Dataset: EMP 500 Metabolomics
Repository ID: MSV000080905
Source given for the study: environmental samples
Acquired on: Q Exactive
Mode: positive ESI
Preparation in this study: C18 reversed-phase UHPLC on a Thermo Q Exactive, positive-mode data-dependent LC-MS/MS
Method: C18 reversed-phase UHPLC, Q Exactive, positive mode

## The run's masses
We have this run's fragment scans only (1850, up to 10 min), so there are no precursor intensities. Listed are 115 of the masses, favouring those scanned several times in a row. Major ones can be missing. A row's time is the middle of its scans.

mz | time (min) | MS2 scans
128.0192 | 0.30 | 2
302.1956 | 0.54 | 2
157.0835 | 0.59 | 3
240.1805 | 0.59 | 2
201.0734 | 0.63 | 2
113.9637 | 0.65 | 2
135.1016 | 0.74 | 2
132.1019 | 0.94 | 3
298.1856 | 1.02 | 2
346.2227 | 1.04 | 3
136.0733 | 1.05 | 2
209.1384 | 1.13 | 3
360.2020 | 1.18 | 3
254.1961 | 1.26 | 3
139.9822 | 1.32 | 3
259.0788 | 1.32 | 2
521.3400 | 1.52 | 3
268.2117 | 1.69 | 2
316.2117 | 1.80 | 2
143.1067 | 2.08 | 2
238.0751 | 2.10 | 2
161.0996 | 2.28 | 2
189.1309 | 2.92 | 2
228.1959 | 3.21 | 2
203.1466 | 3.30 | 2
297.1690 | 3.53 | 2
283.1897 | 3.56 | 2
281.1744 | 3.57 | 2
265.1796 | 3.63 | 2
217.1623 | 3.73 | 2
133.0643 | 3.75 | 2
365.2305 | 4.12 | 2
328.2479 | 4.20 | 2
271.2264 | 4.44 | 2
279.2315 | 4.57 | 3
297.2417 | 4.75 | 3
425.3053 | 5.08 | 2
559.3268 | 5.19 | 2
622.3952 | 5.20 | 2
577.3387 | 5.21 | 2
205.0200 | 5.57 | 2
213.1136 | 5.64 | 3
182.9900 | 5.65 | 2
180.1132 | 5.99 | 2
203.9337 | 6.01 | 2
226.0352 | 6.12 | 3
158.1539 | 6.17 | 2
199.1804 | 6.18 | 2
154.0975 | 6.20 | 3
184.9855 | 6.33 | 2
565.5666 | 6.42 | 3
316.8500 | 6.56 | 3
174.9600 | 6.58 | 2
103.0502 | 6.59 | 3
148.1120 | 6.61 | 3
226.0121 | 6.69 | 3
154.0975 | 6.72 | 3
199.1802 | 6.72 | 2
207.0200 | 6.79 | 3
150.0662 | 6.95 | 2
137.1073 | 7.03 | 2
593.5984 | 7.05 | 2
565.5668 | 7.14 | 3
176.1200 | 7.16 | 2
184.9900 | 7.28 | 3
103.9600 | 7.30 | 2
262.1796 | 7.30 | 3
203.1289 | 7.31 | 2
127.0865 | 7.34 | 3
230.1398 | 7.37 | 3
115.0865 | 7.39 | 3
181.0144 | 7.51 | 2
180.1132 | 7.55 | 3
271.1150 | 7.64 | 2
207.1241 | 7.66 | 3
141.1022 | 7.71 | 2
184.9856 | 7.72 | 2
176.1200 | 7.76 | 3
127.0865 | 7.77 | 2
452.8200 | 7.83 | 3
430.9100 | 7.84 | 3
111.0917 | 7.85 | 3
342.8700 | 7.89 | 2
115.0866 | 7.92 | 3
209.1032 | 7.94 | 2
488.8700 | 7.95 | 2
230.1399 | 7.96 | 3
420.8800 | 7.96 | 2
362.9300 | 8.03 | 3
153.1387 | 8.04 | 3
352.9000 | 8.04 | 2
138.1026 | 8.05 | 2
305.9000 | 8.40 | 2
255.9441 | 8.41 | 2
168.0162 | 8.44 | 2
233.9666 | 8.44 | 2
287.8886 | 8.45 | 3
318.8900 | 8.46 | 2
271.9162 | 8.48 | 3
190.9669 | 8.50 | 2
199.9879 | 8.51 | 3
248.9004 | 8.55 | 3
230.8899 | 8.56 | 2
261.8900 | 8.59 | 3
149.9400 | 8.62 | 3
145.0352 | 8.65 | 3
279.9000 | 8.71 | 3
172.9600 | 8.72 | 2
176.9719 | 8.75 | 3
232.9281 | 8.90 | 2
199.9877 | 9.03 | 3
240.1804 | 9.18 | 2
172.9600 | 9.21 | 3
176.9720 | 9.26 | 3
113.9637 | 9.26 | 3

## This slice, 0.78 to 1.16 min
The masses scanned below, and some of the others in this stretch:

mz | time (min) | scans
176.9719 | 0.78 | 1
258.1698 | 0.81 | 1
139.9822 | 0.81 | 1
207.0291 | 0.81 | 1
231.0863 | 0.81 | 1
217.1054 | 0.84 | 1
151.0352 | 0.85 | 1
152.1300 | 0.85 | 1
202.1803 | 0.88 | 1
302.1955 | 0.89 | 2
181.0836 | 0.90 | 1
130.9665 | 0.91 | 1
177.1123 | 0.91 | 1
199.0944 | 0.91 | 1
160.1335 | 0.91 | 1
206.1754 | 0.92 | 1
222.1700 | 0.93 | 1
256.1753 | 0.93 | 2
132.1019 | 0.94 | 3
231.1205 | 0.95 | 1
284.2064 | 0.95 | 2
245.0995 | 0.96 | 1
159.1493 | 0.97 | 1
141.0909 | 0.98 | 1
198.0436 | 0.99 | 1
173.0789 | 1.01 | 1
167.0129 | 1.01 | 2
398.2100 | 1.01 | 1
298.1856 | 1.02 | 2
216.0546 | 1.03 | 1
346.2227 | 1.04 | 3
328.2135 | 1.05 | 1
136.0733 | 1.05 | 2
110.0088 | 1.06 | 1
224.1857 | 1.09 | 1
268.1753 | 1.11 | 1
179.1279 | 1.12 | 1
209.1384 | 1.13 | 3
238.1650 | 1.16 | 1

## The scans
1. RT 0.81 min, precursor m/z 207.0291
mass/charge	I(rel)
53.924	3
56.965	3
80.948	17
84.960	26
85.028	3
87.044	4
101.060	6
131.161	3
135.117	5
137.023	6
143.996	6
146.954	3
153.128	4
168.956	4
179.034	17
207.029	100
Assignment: C10H7O5+; most likely C10H6O5 as [M+H]+. No structure assigned.

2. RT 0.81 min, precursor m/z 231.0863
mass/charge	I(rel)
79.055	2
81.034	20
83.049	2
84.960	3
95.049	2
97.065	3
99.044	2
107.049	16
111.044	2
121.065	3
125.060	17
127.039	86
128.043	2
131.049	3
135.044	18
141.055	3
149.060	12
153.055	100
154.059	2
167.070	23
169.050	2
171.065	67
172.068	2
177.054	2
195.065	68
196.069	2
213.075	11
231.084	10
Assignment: The ion is C10H15O6+. Confidence 1.00.
Peak assignments:
- 81.034 C5H5O+
- 107.049 C7H7O+
- 125.060 C7H9O2+
- 127.039 C6H7O3+
- 135.044 C8H7O2+
- 149.060 C9H9O2+
- 153.055 C8H9O3+ (C2H6O3 lost)
- 167.070 C9H11O3+ (CH2O2 + H2O lost)
- 171.065 C8H11O4+ (C2H4O2 lost)
- 195.065 C10H11O4+ (2 H2O lost)
- 213.075 C10H13O5+ (H2O lost)
- 231.084 precursor

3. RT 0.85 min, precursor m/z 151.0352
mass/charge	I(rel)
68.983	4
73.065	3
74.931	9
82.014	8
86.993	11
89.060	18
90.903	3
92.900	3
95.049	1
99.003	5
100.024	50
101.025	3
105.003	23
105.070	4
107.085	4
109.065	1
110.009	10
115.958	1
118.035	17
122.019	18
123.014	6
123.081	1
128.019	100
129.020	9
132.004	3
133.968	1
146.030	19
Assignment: Reads as magnesium adduct ion (MgC5H7N2O2+). Confidence 0.79.

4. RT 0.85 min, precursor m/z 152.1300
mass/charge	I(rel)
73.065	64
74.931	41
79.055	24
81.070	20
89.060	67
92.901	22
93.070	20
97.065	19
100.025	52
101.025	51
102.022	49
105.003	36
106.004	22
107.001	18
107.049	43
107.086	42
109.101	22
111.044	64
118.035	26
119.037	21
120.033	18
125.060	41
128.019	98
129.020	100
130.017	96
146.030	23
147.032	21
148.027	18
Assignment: By mass alone: 109.101 C8H13+, 107.086 C8H11+, 93.070 C7H9+, 81.070 C6H9+, 79.055 C6H7+.

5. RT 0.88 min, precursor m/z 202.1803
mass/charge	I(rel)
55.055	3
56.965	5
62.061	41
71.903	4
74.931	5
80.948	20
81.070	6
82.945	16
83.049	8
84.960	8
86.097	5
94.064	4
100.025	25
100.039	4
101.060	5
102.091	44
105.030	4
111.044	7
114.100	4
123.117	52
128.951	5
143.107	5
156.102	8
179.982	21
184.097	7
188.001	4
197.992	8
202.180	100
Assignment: [M+H]+ of C11H23NO2; a weak lead is 4-Hydroxy-1-(2-hydroxyethyl)-2,2,6,6-tetramethylpiperidine, CC1(C)CC(O)CC(C)(C)N1CCO or something close to it. Confidence 0.58.
Peak assignments:
- 55.055 C4H7+
- 62.061 C2H8NO+
- 81.070 C6H9+
- 83.049 C5H7O+
- 86.097 C5H12N+
- 101.060 C5H9O2+
- 102.091 C5H12NO+
- 123.117 C9H15+
- 143.107 C8H15O2+ (C3H9N lost)
- 202.180 precursor
Possible structures for C11H23NO2 [M+H]+ (probability):
- 4-Hydroxy-1-(2-hydroxyethyl)-2,2,6,6-tetramethylpiperidine, CC1(C)CC(O)CC(C)(C)N1CCO: 0.43
- something else: 0.57

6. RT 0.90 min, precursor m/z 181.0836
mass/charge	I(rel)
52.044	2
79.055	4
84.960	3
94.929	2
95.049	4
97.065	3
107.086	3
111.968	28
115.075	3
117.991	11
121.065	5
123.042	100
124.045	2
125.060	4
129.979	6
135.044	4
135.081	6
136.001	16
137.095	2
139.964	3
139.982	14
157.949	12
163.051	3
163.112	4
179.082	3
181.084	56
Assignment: Ion formula probably C8H14NaO3+. Confidence 0.68.
Peak assignments:
- 79.055 C6H7+
- 121.065 C8H9O+
- 123.042 C5H8NaO2+ (C3H6O lost)
Possible structures for C8H14O3 [M+Na]+ (probability):
- 1-hydroxypropyl 2-methylbut-2-enoate, CC=C(C)C(=O)OC(O)CC: 0.30
- 1-hydroxypropyl 3-methylbut-2-enoate, CCC(O)OC(=O)C=C(C)C: 0.08
- 4-hydroxy-4-methylheptane-2,6-dione, CC(=O)CC(C)(O)CC(C)=O: 0.04
- something else: 0.58

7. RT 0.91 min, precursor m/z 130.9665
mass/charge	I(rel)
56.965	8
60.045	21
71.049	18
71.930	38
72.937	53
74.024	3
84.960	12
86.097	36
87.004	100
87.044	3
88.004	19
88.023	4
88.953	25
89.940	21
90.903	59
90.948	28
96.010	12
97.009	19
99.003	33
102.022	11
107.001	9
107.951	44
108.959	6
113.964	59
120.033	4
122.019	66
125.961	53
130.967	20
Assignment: Reads as iron adduct ion (FeC2H5NO2+). Confidence 0.97.

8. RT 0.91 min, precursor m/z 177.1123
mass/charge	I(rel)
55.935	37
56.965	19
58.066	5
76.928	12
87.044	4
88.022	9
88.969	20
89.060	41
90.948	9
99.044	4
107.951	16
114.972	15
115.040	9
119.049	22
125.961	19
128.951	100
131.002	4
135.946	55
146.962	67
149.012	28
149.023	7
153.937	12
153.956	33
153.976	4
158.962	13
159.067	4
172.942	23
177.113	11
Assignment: Reads as inorganic or metal-containing ion. Confidence 0.80.

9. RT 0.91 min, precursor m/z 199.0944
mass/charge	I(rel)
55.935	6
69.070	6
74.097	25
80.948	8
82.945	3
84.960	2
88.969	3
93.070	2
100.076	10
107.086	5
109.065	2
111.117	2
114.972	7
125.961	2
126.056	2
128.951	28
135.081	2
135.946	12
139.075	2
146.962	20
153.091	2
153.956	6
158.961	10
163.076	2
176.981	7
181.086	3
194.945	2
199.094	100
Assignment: Ion formula probably C8H16NaO4+. This ion alone may not settle the call.

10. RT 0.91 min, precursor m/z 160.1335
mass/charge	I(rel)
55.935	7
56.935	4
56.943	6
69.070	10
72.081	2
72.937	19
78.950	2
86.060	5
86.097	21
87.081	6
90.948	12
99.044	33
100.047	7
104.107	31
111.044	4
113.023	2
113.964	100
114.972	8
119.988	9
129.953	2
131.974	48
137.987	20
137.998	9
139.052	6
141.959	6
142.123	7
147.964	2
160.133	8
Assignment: The ion is C8H18NO2+. Much of the strong signal is not assigned to this ion.

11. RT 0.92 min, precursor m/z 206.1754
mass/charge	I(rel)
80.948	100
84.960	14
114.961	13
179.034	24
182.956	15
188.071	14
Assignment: Ion formula probably C10H24NO3+. This scan alone may not settle the call. Much of the strong signal is not assigned to this ion.

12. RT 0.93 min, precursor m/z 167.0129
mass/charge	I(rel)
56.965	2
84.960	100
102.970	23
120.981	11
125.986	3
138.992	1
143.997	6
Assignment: Reads as inorganic or metal-containing ion. Confidence 0.80.

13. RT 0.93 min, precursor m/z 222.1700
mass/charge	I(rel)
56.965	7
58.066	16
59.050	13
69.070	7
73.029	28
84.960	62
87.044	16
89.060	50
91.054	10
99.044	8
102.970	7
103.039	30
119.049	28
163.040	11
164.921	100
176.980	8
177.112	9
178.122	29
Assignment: The ion is C10H24NO4+. This scan alone may not settle the call.

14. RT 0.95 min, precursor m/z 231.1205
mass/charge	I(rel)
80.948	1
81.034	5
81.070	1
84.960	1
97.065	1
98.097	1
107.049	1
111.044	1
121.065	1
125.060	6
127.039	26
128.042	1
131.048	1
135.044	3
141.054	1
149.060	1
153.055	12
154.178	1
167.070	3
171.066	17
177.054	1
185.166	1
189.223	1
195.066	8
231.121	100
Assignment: Ion formula probably C9H20NaO5+. This ion alone may not settle the call.

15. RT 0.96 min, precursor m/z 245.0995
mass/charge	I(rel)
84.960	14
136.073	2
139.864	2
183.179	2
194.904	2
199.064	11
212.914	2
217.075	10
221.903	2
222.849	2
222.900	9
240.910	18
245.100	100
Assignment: Reads as inorganic or metal-containing ion. This scan alone may not settle the call. Confidence 0.78.

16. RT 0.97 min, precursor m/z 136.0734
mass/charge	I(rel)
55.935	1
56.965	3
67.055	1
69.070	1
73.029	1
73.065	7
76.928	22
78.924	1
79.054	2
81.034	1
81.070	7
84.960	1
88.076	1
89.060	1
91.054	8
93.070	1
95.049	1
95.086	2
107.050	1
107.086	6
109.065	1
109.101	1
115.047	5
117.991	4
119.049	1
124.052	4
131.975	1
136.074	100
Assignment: The ion is C6H11NNaO+. This ion alone may not settle the call.

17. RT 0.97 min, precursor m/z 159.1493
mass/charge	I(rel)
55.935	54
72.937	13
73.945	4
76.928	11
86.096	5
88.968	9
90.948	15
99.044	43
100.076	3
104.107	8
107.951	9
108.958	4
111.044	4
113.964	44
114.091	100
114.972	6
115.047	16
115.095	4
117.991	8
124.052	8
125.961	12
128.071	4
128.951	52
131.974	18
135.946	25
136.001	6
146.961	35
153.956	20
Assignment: Reads as inorganic or metal-containing ion. Confidence 0.80.

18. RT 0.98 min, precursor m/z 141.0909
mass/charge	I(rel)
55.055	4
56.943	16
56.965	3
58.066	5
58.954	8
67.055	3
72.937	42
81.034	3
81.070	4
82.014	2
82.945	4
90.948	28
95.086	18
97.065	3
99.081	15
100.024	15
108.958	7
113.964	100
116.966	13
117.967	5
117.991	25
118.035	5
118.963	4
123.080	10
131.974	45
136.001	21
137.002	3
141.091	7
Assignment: C8H13O2+; most likely C8H12O2 as [M+H]+. No structure assigned. Much of the strong signal is not assigned to this ion.

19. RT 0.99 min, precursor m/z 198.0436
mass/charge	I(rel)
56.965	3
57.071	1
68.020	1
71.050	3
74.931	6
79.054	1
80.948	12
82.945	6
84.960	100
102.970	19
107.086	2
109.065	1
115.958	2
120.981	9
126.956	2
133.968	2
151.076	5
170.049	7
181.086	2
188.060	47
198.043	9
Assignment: Reads as calcium adduct ion (CaC7H12NO3+). Confidence 0.80.

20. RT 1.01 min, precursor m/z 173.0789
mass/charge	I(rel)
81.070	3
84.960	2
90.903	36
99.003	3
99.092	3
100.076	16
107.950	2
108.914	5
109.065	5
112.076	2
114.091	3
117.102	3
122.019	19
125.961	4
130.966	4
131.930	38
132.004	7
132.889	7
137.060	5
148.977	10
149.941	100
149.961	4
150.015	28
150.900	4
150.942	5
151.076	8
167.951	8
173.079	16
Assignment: Ion formula probably C6H14NaO4+. This scan alone may not settle the call. Much of the strong signal is not assigned to this ion.

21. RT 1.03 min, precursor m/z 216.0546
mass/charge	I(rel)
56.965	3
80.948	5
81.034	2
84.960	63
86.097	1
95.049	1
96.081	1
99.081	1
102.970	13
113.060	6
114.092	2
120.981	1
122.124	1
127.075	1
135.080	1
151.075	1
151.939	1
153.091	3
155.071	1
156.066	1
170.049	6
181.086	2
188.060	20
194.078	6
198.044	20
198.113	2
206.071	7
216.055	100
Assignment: Reads as calcium adduct ion (CaC7H14NO4+). Confidence 0.74.

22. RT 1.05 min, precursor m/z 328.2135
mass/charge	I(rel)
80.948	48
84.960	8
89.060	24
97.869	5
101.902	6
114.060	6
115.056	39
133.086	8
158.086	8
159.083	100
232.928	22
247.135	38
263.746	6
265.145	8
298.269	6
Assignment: Ion formula probably C17H30NO5+. This ion alone may not settle the call. Much of the strong signal is not assigned to this ion.

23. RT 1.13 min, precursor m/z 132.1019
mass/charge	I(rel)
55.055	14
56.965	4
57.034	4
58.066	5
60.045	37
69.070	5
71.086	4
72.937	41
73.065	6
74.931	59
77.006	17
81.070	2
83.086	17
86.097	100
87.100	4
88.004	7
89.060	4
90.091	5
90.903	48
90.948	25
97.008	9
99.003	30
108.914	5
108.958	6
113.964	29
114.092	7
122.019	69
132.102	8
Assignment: C6H14NO2+; most likely C6H13NO2 as [M+H]+. No structure assigned. Much of the strong signal is not assigned to this ion.

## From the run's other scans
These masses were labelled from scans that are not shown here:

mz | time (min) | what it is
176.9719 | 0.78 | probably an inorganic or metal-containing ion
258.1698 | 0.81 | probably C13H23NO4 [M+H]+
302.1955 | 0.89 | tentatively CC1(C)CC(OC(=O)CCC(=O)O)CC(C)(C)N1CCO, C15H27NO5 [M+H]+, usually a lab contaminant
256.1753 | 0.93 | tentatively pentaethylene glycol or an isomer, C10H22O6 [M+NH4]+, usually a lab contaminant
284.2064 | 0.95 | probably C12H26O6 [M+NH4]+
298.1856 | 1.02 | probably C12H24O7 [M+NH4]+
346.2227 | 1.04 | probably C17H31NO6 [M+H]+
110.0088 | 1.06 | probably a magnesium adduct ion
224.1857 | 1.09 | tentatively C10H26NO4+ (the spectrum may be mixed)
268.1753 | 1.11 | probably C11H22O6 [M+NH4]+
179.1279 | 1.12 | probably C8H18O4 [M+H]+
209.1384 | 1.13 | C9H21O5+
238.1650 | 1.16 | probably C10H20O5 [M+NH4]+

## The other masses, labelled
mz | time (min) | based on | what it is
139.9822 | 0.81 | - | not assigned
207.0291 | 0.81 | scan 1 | probably C10H6O5 [M+H]+
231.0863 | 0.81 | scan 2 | C10H15O6+
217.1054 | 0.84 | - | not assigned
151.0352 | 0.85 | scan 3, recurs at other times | probably a magnesium adduct ion (perhaps background, or a peak's tail)
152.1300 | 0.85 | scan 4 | not assigned
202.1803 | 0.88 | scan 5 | tentatively 4-Hydroxy-1-(2-hydroxyethyl)-2,2,6,6-tetramethylpiperidine or an isomer, C11H23NO2 [M+H]+, usually a lab contaminant
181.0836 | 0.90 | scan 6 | tentatively C8H14NaO3+
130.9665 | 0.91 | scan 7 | probably an iron adduct ion
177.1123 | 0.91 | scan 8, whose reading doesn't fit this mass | not assigned
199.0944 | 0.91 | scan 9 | tentatively C8H16NaO4+
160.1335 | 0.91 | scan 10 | probably C8H18NO2+ (the spectrum may be mixed)
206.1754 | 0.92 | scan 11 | tentatively C10H24NO3+ (the spectrum may be mixed)
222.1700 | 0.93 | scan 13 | probably C10H24NO4+
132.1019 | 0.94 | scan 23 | probably C6H13NO2 [M+H]+ (the spectrum may be mixed)
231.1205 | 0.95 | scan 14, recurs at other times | tentatively C9H20NaO5+ (perhaps background, or a peak's tail)
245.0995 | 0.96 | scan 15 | probably an inorganic or metal-containing ion
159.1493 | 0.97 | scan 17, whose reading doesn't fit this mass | not assigned
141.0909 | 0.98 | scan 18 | probably C8H12O2 [M+H]+ (the spectrum may be mixed)
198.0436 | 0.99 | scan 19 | probably a calcium adduct ion
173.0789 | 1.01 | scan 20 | tentatively C6H14NaO4+ (the spectrum may be mixed)
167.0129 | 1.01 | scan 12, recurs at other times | probably an inorganic or metal-containing ion (perhaps background, or a peak's tail)
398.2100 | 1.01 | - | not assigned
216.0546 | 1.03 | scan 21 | probably a calcium adduct ion
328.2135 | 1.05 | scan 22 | tentatively C17H30NO5+ (the spectrum may be mixed)
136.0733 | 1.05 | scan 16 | probably C6H11NNaO+